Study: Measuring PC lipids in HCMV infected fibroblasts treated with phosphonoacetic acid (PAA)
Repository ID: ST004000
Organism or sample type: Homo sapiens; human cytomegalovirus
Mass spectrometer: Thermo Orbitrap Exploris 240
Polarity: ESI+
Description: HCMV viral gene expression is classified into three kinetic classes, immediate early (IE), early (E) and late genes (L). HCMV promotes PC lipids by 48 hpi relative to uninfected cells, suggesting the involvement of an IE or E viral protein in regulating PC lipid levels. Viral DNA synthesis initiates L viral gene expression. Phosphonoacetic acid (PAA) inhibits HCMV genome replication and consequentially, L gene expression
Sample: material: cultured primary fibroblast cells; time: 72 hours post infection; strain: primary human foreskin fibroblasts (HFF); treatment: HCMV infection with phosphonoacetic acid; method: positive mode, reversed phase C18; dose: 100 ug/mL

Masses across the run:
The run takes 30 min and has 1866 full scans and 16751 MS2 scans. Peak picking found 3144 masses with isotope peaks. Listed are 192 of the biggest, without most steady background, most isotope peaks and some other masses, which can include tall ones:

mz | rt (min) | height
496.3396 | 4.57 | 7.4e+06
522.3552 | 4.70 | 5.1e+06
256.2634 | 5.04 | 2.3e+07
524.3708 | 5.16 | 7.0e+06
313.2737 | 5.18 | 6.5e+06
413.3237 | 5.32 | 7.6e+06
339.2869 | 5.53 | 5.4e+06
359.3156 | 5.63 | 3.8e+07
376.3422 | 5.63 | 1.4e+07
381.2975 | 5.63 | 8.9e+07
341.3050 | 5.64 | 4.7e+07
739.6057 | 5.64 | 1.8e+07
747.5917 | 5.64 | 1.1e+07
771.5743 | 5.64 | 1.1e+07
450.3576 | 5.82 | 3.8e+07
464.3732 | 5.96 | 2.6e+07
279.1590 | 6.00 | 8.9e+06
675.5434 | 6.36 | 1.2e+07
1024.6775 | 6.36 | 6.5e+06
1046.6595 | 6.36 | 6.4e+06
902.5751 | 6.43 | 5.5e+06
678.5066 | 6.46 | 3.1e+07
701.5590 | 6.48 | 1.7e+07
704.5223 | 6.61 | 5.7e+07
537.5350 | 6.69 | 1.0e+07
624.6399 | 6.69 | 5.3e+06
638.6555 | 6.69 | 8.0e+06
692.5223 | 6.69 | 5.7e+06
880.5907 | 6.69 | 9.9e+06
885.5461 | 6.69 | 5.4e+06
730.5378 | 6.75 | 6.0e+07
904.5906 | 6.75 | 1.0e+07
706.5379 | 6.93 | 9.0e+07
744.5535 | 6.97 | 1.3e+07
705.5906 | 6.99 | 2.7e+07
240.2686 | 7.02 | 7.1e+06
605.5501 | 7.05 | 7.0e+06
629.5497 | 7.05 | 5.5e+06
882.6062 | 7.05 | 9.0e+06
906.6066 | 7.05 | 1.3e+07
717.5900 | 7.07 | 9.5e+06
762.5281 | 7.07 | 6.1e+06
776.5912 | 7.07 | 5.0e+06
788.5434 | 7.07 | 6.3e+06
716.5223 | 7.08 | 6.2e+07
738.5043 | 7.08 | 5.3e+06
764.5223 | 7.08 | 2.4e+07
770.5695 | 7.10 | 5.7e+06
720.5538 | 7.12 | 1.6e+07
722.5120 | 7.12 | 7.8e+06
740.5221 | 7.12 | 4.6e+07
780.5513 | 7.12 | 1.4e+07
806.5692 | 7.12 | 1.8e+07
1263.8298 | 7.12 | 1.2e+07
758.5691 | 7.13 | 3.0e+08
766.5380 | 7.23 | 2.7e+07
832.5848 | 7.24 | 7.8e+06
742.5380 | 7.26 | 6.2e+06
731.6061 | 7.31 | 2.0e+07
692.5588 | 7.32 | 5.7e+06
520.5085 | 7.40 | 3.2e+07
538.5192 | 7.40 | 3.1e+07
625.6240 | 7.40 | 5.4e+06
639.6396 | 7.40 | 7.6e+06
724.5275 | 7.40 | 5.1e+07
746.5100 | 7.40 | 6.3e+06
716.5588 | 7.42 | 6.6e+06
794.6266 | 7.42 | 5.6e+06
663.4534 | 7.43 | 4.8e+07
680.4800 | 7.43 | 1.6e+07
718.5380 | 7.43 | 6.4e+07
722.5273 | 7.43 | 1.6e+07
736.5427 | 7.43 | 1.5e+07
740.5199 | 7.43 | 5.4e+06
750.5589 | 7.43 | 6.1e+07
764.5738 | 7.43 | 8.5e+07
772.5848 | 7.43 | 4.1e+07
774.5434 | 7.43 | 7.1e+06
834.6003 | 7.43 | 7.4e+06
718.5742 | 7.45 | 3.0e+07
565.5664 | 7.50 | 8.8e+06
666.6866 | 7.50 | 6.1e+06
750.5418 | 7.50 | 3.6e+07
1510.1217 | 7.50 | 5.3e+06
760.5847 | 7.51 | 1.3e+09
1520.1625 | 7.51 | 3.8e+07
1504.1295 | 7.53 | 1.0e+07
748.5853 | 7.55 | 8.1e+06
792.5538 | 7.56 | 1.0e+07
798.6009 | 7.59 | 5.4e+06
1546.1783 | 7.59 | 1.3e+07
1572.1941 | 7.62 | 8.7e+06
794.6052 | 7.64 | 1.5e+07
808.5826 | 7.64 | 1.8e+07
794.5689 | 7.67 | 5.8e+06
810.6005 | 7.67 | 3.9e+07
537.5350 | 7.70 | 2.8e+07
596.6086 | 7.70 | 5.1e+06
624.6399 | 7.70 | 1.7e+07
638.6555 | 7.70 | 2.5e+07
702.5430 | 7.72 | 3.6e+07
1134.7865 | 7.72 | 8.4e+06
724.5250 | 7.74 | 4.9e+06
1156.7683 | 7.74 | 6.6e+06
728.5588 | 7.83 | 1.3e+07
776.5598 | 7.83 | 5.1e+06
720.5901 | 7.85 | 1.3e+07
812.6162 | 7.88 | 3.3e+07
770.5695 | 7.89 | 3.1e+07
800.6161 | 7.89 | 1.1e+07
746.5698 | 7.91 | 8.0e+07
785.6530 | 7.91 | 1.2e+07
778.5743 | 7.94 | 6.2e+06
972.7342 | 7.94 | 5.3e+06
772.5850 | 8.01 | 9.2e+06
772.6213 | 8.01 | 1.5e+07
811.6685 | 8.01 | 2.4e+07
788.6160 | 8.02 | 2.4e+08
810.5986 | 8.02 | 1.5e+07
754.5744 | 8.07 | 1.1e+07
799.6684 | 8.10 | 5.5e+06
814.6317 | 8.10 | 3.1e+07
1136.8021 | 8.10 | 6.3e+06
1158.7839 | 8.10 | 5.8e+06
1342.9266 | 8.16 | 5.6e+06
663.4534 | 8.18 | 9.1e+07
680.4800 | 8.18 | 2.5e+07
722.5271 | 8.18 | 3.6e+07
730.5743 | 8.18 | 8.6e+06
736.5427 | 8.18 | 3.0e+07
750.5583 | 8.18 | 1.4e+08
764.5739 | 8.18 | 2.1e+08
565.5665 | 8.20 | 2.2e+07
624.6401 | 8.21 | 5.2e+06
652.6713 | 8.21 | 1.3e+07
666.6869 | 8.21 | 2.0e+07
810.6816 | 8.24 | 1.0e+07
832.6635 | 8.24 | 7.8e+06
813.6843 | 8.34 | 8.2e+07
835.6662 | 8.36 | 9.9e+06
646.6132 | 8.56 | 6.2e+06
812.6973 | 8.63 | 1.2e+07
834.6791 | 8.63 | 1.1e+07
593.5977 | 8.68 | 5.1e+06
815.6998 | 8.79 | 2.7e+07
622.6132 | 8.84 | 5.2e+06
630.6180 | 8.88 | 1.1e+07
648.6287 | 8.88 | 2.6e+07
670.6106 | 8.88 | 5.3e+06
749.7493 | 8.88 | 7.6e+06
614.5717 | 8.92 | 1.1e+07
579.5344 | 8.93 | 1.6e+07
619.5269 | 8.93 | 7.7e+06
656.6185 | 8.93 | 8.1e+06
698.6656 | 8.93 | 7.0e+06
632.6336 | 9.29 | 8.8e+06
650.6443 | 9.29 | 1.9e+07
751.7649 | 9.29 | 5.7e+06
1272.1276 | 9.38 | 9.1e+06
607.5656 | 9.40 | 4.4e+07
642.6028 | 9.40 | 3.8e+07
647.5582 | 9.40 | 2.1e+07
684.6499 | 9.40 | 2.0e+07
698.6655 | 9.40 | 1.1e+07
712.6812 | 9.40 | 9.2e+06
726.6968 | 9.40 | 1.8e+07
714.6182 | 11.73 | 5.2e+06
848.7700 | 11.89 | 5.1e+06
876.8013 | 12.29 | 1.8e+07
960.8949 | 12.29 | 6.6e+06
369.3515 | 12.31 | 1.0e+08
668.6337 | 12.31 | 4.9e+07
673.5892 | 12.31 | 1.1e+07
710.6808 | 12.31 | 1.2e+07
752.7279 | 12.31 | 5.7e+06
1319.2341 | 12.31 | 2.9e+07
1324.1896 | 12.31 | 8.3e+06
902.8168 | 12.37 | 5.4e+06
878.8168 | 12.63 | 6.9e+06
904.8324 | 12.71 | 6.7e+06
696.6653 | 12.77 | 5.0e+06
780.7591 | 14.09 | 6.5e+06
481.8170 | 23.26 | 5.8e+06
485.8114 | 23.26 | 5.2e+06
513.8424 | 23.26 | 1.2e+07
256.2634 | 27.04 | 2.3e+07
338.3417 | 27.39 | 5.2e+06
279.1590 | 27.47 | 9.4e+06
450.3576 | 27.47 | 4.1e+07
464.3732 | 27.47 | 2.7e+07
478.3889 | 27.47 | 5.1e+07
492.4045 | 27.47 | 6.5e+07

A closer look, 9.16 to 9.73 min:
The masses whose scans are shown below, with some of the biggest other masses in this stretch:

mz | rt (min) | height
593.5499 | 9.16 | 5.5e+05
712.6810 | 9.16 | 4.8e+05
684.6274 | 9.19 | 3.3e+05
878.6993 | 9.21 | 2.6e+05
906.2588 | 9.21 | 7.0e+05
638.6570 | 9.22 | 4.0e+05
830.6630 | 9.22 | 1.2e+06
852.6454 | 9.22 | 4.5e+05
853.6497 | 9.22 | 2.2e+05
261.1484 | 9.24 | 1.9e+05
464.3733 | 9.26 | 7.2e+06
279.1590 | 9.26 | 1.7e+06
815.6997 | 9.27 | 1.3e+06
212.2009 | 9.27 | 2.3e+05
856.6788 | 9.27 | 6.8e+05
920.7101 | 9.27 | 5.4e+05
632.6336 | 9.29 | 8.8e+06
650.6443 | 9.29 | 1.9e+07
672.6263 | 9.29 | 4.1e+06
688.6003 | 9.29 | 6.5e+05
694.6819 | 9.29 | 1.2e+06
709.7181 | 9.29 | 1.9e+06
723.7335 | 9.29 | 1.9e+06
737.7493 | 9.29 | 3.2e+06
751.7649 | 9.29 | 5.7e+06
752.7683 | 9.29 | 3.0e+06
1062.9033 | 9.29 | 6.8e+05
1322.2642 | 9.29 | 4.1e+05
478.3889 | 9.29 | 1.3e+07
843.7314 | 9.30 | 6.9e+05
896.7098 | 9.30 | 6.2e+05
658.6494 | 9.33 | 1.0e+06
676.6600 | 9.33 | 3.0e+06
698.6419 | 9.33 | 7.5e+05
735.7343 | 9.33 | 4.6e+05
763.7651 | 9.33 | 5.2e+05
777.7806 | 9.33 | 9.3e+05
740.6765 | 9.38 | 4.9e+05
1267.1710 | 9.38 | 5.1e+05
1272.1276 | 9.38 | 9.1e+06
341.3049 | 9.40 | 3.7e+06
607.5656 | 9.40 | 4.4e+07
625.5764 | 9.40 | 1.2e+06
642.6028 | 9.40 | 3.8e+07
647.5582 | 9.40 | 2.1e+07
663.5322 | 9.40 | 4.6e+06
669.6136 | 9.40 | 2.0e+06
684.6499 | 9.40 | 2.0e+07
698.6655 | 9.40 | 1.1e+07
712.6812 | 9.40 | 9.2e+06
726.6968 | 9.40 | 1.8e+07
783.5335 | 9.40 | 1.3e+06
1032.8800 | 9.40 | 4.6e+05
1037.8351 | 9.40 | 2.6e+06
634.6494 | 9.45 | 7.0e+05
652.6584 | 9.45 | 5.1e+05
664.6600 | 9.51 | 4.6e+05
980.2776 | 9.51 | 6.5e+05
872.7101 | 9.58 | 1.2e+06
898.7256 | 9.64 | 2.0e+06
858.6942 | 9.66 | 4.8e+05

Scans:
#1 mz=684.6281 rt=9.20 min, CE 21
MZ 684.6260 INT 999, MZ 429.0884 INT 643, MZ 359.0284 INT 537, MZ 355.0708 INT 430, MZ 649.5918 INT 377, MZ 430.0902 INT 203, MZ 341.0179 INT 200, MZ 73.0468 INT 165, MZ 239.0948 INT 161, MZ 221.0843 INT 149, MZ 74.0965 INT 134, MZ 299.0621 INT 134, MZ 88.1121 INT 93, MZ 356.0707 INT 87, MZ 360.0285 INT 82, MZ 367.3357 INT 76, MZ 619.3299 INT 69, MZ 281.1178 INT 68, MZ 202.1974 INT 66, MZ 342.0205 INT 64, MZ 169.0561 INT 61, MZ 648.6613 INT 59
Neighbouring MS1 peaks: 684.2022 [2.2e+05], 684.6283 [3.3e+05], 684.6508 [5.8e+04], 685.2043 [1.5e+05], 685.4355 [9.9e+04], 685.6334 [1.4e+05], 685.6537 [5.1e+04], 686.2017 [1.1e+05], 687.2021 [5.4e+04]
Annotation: Likely siloxane background ion. The spectrum may be mixed.

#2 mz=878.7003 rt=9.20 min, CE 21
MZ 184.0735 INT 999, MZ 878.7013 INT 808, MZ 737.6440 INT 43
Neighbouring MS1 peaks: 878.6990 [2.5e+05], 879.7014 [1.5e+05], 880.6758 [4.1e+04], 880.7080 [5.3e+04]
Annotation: [M+H]+ of PC O-44:5, C52H96NO7P (rule-based lipid annotation).
Peak assignments:
- 184.0735 C5H15NO4P+
- 737.6440 C49H85O4+
- 878.7013 precursor

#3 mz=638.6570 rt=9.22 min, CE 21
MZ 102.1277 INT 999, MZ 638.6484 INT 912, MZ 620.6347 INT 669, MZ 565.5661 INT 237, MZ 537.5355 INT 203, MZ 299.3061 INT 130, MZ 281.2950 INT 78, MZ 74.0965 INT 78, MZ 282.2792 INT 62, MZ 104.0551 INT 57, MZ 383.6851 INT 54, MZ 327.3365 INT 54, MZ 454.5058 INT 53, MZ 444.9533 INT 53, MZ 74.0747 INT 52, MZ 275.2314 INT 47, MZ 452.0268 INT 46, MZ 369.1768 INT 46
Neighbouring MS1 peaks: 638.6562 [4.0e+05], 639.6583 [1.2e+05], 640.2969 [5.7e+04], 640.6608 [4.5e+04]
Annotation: No annotation.

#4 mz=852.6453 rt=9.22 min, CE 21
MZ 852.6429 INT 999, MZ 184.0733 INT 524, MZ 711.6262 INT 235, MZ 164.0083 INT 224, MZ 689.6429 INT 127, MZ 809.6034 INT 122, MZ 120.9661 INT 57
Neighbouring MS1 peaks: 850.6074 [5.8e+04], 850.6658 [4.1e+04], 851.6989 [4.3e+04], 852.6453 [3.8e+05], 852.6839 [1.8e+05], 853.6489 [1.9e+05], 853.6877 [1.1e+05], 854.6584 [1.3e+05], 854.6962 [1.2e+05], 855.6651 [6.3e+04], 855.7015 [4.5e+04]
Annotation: The ion is C47H92NNaO8P+. Class: Glycerophospholipids.
Peak assignments:
- 164.0083 C2H8NNaO4P+
- 711.6262 C45H84NaO4+
- 809.6034 C45H87NaO8P+
- 852.6429 precursor

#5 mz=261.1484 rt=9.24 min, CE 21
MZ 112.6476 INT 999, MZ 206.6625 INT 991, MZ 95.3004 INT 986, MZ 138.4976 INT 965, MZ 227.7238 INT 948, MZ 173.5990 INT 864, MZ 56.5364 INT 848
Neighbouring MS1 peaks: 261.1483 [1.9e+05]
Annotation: The ion is C16H21O3+. Another ion of the same compound would help confirm this.

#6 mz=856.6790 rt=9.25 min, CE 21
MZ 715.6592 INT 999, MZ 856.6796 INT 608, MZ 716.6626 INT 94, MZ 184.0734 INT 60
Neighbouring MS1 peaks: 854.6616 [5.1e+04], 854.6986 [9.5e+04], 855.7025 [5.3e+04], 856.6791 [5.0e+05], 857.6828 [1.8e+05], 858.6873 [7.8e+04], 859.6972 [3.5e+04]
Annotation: The ion is C49H95NO8P+. Class: Glycerophospholipids.
Peak assignments:
- 184.0734 C5H15NO4P+
- 715.6592 C47H87O4+
- 856.6796 precursor

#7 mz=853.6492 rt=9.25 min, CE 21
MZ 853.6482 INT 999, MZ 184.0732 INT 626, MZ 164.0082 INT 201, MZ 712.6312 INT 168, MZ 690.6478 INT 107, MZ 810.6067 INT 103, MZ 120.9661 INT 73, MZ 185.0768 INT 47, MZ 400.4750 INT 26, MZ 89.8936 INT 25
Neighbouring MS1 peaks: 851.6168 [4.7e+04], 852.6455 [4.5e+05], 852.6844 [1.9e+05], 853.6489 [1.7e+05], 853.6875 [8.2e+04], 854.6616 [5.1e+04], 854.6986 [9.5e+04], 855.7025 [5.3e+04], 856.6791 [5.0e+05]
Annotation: Ion formula probably C47H92NNaO8P+. Class: Glycerophospholipids. The selected precursor is its M+1 isotope peak.

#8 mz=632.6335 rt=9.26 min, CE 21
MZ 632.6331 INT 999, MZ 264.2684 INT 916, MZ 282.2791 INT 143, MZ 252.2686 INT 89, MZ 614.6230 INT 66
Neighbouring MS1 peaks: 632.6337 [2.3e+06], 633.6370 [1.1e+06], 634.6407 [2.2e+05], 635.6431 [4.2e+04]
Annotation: The ion is C42H82NO2+. Class: Sphingolipids.
Peak assignments:
- 252.2686 C17H34N+
- 264.2684 C18H34N+
- 282.2791 C18H36NO+
- 614.6230 C42H80NO+
- 632.6331 precursor

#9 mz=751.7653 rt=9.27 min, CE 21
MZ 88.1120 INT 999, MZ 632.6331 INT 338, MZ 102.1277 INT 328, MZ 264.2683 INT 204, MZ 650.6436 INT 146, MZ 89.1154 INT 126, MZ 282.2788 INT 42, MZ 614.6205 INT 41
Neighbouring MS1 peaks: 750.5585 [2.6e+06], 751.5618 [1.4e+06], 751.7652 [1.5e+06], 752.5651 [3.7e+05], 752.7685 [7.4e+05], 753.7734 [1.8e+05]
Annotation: Ranked ion formulas (unconfirmed): C48H99N2O3+ 0.66. If right, neutral C48H98N2O3, [M+H]+. If C48H99N2O3+: assigned product ions: 650.6436 C42H84NO3+, 282.2788 C18H36NO+, 264.2683 C18H34N+, 102.1277 C6H16N+, 88.1120 C5H14N+.

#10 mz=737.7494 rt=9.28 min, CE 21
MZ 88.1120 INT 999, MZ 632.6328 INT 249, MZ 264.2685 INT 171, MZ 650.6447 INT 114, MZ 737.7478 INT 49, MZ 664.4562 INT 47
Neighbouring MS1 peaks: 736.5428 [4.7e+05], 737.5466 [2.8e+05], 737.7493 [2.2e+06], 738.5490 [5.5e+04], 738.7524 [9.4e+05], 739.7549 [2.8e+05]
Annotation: Ranked ion formulas (unconfirmed): C47H97N2O3+ 0.72. If right, neutral C47H96N2O3, [M+H]+. If C47H97N2O3+: fragments: 650.6447 C42H84NO3+, 264.2685 C18H34N+, 88.1120 C5H14N+.

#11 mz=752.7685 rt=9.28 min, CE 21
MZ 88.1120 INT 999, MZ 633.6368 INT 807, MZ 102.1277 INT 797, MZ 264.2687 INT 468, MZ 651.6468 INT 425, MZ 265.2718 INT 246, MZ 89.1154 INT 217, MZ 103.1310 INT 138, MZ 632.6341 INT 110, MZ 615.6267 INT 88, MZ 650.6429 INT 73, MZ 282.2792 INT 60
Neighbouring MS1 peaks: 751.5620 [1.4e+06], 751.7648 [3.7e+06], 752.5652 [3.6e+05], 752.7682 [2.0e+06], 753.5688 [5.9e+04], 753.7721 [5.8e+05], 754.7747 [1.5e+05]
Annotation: Unknown.

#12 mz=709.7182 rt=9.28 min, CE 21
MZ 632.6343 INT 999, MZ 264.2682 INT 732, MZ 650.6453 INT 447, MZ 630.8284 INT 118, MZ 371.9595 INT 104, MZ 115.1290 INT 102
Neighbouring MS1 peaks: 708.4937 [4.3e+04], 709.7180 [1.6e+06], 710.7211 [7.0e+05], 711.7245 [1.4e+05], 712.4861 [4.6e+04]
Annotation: Tentatively the lipid Cer 45:1;O2 (C45H89NO3, [M+NH4]+).
Peak assignments:
- 264.2682 C18H34N+
- 632.6343 C42H82NO2+
- 650.6453 C42H84NO3+

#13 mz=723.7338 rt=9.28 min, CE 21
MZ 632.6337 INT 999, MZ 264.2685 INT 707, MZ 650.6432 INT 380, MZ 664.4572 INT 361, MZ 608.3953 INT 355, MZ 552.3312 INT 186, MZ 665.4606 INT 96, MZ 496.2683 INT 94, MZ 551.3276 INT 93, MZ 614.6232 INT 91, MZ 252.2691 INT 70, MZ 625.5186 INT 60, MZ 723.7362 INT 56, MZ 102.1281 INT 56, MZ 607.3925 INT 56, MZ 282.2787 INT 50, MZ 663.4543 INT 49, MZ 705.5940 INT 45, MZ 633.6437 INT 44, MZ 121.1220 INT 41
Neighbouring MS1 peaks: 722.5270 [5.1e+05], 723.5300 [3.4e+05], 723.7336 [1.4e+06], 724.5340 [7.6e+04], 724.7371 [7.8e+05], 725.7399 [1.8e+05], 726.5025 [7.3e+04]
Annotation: Ion formula probably C46H95N2O3+.

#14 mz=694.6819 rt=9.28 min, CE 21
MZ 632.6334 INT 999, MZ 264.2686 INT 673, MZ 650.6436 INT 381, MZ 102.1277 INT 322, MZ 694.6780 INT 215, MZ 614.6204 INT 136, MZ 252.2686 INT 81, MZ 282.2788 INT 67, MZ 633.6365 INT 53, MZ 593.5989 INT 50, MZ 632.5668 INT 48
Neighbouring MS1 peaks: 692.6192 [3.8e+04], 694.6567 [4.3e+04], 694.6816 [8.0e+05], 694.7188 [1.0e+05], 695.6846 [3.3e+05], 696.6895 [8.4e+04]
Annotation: Formula C43H87N3O3 ([M+H]+), rings plus double bonds: 2. No structure assigned.
Peak assignments:
- 102.1277 C6H16N+
- 252.2686 C17H34N+
- 264.2686 C18H34N+
- 282.2788 C18H36NO+
- 593.5989 C38H77N2O2+
- 614.6204 C37H80N3O3+
- 632.6334 C42H82NO2+
- 650.6436 C42H84NO3+
- 694.6780 precursor

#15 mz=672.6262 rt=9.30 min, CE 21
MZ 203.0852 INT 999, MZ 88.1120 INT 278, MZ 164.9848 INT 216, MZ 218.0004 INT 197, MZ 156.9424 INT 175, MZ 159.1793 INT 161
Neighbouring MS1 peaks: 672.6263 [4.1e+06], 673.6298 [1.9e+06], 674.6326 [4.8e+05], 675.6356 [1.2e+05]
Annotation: The ion is C42H83NNaO3+. Another ion of the same compound would help confirm this.

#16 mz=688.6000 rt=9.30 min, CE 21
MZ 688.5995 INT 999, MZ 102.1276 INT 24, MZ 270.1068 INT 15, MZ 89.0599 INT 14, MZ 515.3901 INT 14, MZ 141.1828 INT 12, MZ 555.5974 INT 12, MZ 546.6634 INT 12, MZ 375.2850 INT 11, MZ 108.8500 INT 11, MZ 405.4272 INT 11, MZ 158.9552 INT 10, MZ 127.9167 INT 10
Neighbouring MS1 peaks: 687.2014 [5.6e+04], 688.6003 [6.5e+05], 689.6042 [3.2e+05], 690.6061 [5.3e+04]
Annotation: Comes out with scan 15, and together they fit one molecule, C42H83NO3, as [M+Na]+ there and [M+K]+ here. So this ion is probably C42H83KNO3+.

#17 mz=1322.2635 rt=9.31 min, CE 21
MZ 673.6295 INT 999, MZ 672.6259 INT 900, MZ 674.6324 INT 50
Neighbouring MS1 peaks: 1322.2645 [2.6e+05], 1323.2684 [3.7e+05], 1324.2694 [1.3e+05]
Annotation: Comes out with scan 15, and the two masses fit one molecule, C42H83NO3, as [M+Na]+ there and [2M+Na]+ here. The ion is then C84H166N2NaO6+.

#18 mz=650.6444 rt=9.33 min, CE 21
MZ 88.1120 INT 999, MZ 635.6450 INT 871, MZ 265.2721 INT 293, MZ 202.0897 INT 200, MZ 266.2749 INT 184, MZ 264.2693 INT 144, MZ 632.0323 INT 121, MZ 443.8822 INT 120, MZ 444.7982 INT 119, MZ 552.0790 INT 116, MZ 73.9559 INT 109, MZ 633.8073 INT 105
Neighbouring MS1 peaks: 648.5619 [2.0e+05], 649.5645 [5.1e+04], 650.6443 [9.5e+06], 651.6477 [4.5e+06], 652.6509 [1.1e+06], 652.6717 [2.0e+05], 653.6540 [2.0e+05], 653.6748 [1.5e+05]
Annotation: Elutes with scan 15, and the two masses fit one molecule, C42H83NO3, as [M+Na]+ there and [M+H]+ here. Tentatively the lipid Cer 42:1;O2 (C42H83NO3, [M+H]+). Much of the strong signal is not assigned to this ion.

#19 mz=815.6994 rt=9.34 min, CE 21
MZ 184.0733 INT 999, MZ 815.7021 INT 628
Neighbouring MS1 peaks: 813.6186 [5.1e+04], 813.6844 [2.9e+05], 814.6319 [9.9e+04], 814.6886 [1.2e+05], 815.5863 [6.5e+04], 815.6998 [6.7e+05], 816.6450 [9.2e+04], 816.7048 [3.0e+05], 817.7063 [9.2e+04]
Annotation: sphingomyelin; SM 42:1;O2; C47H95N2O6P; [M+H]+.
Peak assignments:
- 184.0733 C5H15NO4P+
- 815.7021 precursor

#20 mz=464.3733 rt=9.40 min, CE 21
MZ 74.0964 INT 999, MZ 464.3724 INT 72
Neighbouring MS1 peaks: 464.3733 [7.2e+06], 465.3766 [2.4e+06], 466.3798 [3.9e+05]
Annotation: Ion formula probably C28H50NO4+.
Peak assignments:
- 74.0964 C4H12N+
- 464.3724 precursor

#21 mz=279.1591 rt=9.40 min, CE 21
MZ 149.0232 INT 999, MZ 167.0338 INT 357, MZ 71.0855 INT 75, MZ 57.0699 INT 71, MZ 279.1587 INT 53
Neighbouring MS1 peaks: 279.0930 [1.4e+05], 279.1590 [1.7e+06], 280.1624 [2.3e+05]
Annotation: [M+H]+ of C16H22O4; best candidate, uncertain: MEHP, CCCCC(CC)COC(=O)c1ccccc1C(=O)O. Class: Benzene and substituted derivatives.
Peak assignments:
- 57.0699 C4H9+
- 71.0855 C5H11+
- 149.0232 C8H5O3+
- 167.0338 C8H7O4+
- 279.1587 precursor
Structure candidates for C16H22O4 [M+H]+, most likely first:
- MEHP, CCCCC(CC)COC(=O)c1ccccc1C(=O)O: 67%
- Octyl hydrogen phthalate, CCCCCCCCOC(=O)c1ccccc1C(=O)O: 4%
- other: 29%

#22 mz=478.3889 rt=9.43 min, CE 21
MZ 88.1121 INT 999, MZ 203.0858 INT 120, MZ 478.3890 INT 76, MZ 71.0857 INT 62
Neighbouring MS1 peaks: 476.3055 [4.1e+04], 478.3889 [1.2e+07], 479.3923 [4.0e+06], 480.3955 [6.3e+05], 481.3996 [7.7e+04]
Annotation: Ion formula probably C29H52NO4+.
Peak assignments:
- 71.0857 C5H11+
- 88.1121 C5H14N+
- 478.3890 precursor

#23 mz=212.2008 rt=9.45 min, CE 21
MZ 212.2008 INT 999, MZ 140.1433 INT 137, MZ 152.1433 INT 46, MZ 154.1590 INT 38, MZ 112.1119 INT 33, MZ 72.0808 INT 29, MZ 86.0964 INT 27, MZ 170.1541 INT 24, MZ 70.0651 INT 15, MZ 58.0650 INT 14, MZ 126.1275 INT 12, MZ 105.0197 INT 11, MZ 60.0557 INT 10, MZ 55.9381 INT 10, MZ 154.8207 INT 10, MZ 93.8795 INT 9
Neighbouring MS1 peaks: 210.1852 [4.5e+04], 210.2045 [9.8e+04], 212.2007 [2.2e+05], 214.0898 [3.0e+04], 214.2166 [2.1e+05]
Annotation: The ion is C13H26NO+.
Peak assignments:
- 58.0650 C3H8N+
- 70.0651 C4H8N+
- 72.0808 C4H10N+
- 86.0964 C5H12N+
- 112.1119 C7H14N+
- 126.1275 C8H16N+
- 140.1433 C9H18N+
- 152.1433 C10H18N+
- 154.1590 C10H20N+
- 170.1541 C10H20NO+
- 212.2008 precursor

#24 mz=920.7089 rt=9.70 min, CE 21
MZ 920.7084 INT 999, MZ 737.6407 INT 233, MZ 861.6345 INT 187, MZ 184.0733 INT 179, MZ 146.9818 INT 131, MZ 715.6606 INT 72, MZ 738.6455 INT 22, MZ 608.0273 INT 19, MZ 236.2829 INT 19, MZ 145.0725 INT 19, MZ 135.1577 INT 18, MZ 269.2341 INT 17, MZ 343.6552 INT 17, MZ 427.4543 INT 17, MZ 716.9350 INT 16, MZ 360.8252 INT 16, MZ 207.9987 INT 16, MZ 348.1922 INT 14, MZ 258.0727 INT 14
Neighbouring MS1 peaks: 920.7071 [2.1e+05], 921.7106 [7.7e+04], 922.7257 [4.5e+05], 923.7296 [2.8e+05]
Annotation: Probably PC 44:2, C52H100NO8P, as [M+Na]+.
Peak assignments:
- 146.9818 C2H5NaO4P+
- 207.9987 C3H8NNaO6P+
- 715.6606 C47H87O4+
- 861.6345 C49H91NaO8P+
- 920.7084 precursor

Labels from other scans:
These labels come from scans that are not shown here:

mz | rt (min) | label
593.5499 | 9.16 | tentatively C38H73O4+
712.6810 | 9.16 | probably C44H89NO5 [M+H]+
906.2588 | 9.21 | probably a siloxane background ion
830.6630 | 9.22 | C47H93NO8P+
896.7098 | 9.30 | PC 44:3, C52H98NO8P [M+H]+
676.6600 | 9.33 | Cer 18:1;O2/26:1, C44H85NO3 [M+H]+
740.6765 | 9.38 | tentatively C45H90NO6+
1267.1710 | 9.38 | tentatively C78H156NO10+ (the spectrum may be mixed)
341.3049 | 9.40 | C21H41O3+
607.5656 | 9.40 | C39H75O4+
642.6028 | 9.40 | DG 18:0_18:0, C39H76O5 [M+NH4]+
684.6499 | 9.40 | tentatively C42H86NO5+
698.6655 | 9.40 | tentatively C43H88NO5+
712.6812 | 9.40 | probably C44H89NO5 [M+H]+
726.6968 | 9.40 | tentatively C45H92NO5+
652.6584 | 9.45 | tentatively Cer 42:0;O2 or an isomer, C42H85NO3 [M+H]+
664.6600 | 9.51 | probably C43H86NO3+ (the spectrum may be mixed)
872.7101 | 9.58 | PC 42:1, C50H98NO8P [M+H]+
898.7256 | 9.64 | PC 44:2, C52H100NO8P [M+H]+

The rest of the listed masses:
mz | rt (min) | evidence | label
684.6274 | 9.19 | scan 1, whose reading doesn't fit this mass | no label
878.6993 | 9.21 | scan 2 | PC O-44:5, C52H96NO7P [M+H]+
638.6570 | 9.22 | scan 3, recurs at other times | no label (perhaps background, or a peak's tail)
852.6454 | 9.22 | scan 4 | C47H92NNaO8P+
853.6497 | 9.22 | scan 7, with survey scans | probably an isotope peak of 852.6454
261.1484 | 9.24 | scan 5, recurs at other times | probably C16H21O3+ (perhaps background, or a peak's tail)
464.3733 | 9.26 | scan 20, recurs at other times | tentatively C28H50NO4+ (perhaps background, or a peak's tail)
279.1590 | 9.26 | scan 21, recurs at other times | tentatively MEHP, C16H22O4 [M+H]+, usually a lab contaminant (perhaps background, or a peak's tail)
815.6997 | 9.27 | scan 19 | SM 42:1;O2, C47H95N2O6P [M+H]+
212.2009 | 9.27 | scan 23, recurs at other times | C13H26NO+ (perhaps background, or a peak's tail)
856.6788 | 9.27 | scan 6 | C49H95NO8P+
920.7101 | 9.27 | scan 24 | likely PC 44:2, C52H100NO8P [M+Na]+
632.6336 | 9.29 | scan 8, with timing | probably [M+H-H2O]+ of the molecule that gives 650.6443 (tentatively Cer 42:1;O2)
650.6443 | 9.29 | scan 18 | tentatively Cer 42:1;O2, C42H83NO3 [M+H]+ (the spectrum may be mixed)
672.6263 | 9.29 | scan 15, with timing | probably [M+Na]+ of the molecule that gives 650.6443 (tentatively Cer 42:1;O2)
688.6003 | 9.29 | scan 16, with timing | probably [M+K]+ of the molecule that gives 650.6443 (tentatively Cer 42:1;O2)
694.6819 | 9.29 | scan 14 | probably C43H87N3O3 [M+H]+
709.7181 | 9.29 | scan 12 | tentatively Cer 45:1;O2, C45H89NO3 [M+NH4]+
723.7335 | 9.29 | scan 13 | tentatively C46H95N2O3+
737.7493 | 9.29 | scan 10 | no label
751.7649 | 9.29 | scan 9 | no label
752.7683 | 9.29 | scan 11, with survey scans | probably an isotope peak of 751.7649
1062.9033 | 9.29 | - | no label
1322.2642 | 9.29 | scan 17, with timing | probably [2M+Na]+ of the molecule that gives 650.6443 (tentatively Cer 42:1;O2)
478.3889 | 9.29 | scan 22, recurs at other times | tentatively C29H52NO4+ (perhaps background, or a peak's tail)
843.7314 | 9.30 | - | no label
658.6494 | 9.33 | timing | probably [M+H-H2O]+ of the molecule that gives 676.6600 (Cer 18:1;O2/26:1)
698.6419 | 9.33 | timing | probably [M+Na]+ of the molecule that gives 676.6600 (Cer 18:1;O2/26:1)
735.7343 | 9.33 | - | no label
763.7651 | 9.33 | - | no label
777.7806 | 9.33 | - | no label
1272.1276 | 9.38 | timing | probably [2M+Na]+ of the molecule that gives 642.6028 (DG 18:0_18:0)
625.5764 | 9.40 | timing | probably [M+H]+ of the molecule that gives 642.6028 (DG 18:0_18:0)
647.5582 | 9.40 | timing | probably [M+Na]+ of the molecule that gives 642.6028 (DG 18:0_18:0)
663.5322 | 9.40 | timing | probably [M+K]+ of the molecule that gives 642.6028 (DG 18:0_18:0)
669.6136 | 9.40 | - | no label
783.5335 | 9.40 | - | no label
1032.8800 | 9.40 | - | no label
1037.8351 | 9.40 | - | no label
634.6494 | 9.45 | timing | probably [M+H-H2O]+ of the molecule that gives 652.6584 (tentatively Cer 42:0;O2 or an isomer)
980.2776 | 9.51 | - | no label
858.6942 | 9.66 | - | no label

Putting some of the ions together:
- At 9.29 min, 5 masses probably come from one molecule, tentatively Cer 42:1;O2 (C42H83NO3): 650.6443 [M+H]+, 672.6263 [M+Na]+, 688.6003 [M+K]+, 632.6336 [M+H-H2O]+ and 1322.2642 [2M+Na]+.
- At 9.33 min, 3 masses probably come from one molecule, Cer 18:1;O2/26:1 (C44H85NO3): 676.6600 [M+H]+, 698.6419 [M+Na]+ and 658.6494 [M+H-H2O]+.
- At 9.40 min, 5 masses probably come from one molecule, DG 18:0_18:0 (C39H76O5): 642.6028 [M+NH4]+, 625.5764 [M+H]+, 647.5582 [M+Na]+, 663.5322 [M+K]+ and 1272.1276 [2M+Na]+.
- At 9.45 min, 2 masses probably come from one molecule, tentatively Cer 42:0;O2 or an isomer (C42H85NO3): 652.6584 [M+H]+ and 634.6494 [M+H-H2O]+.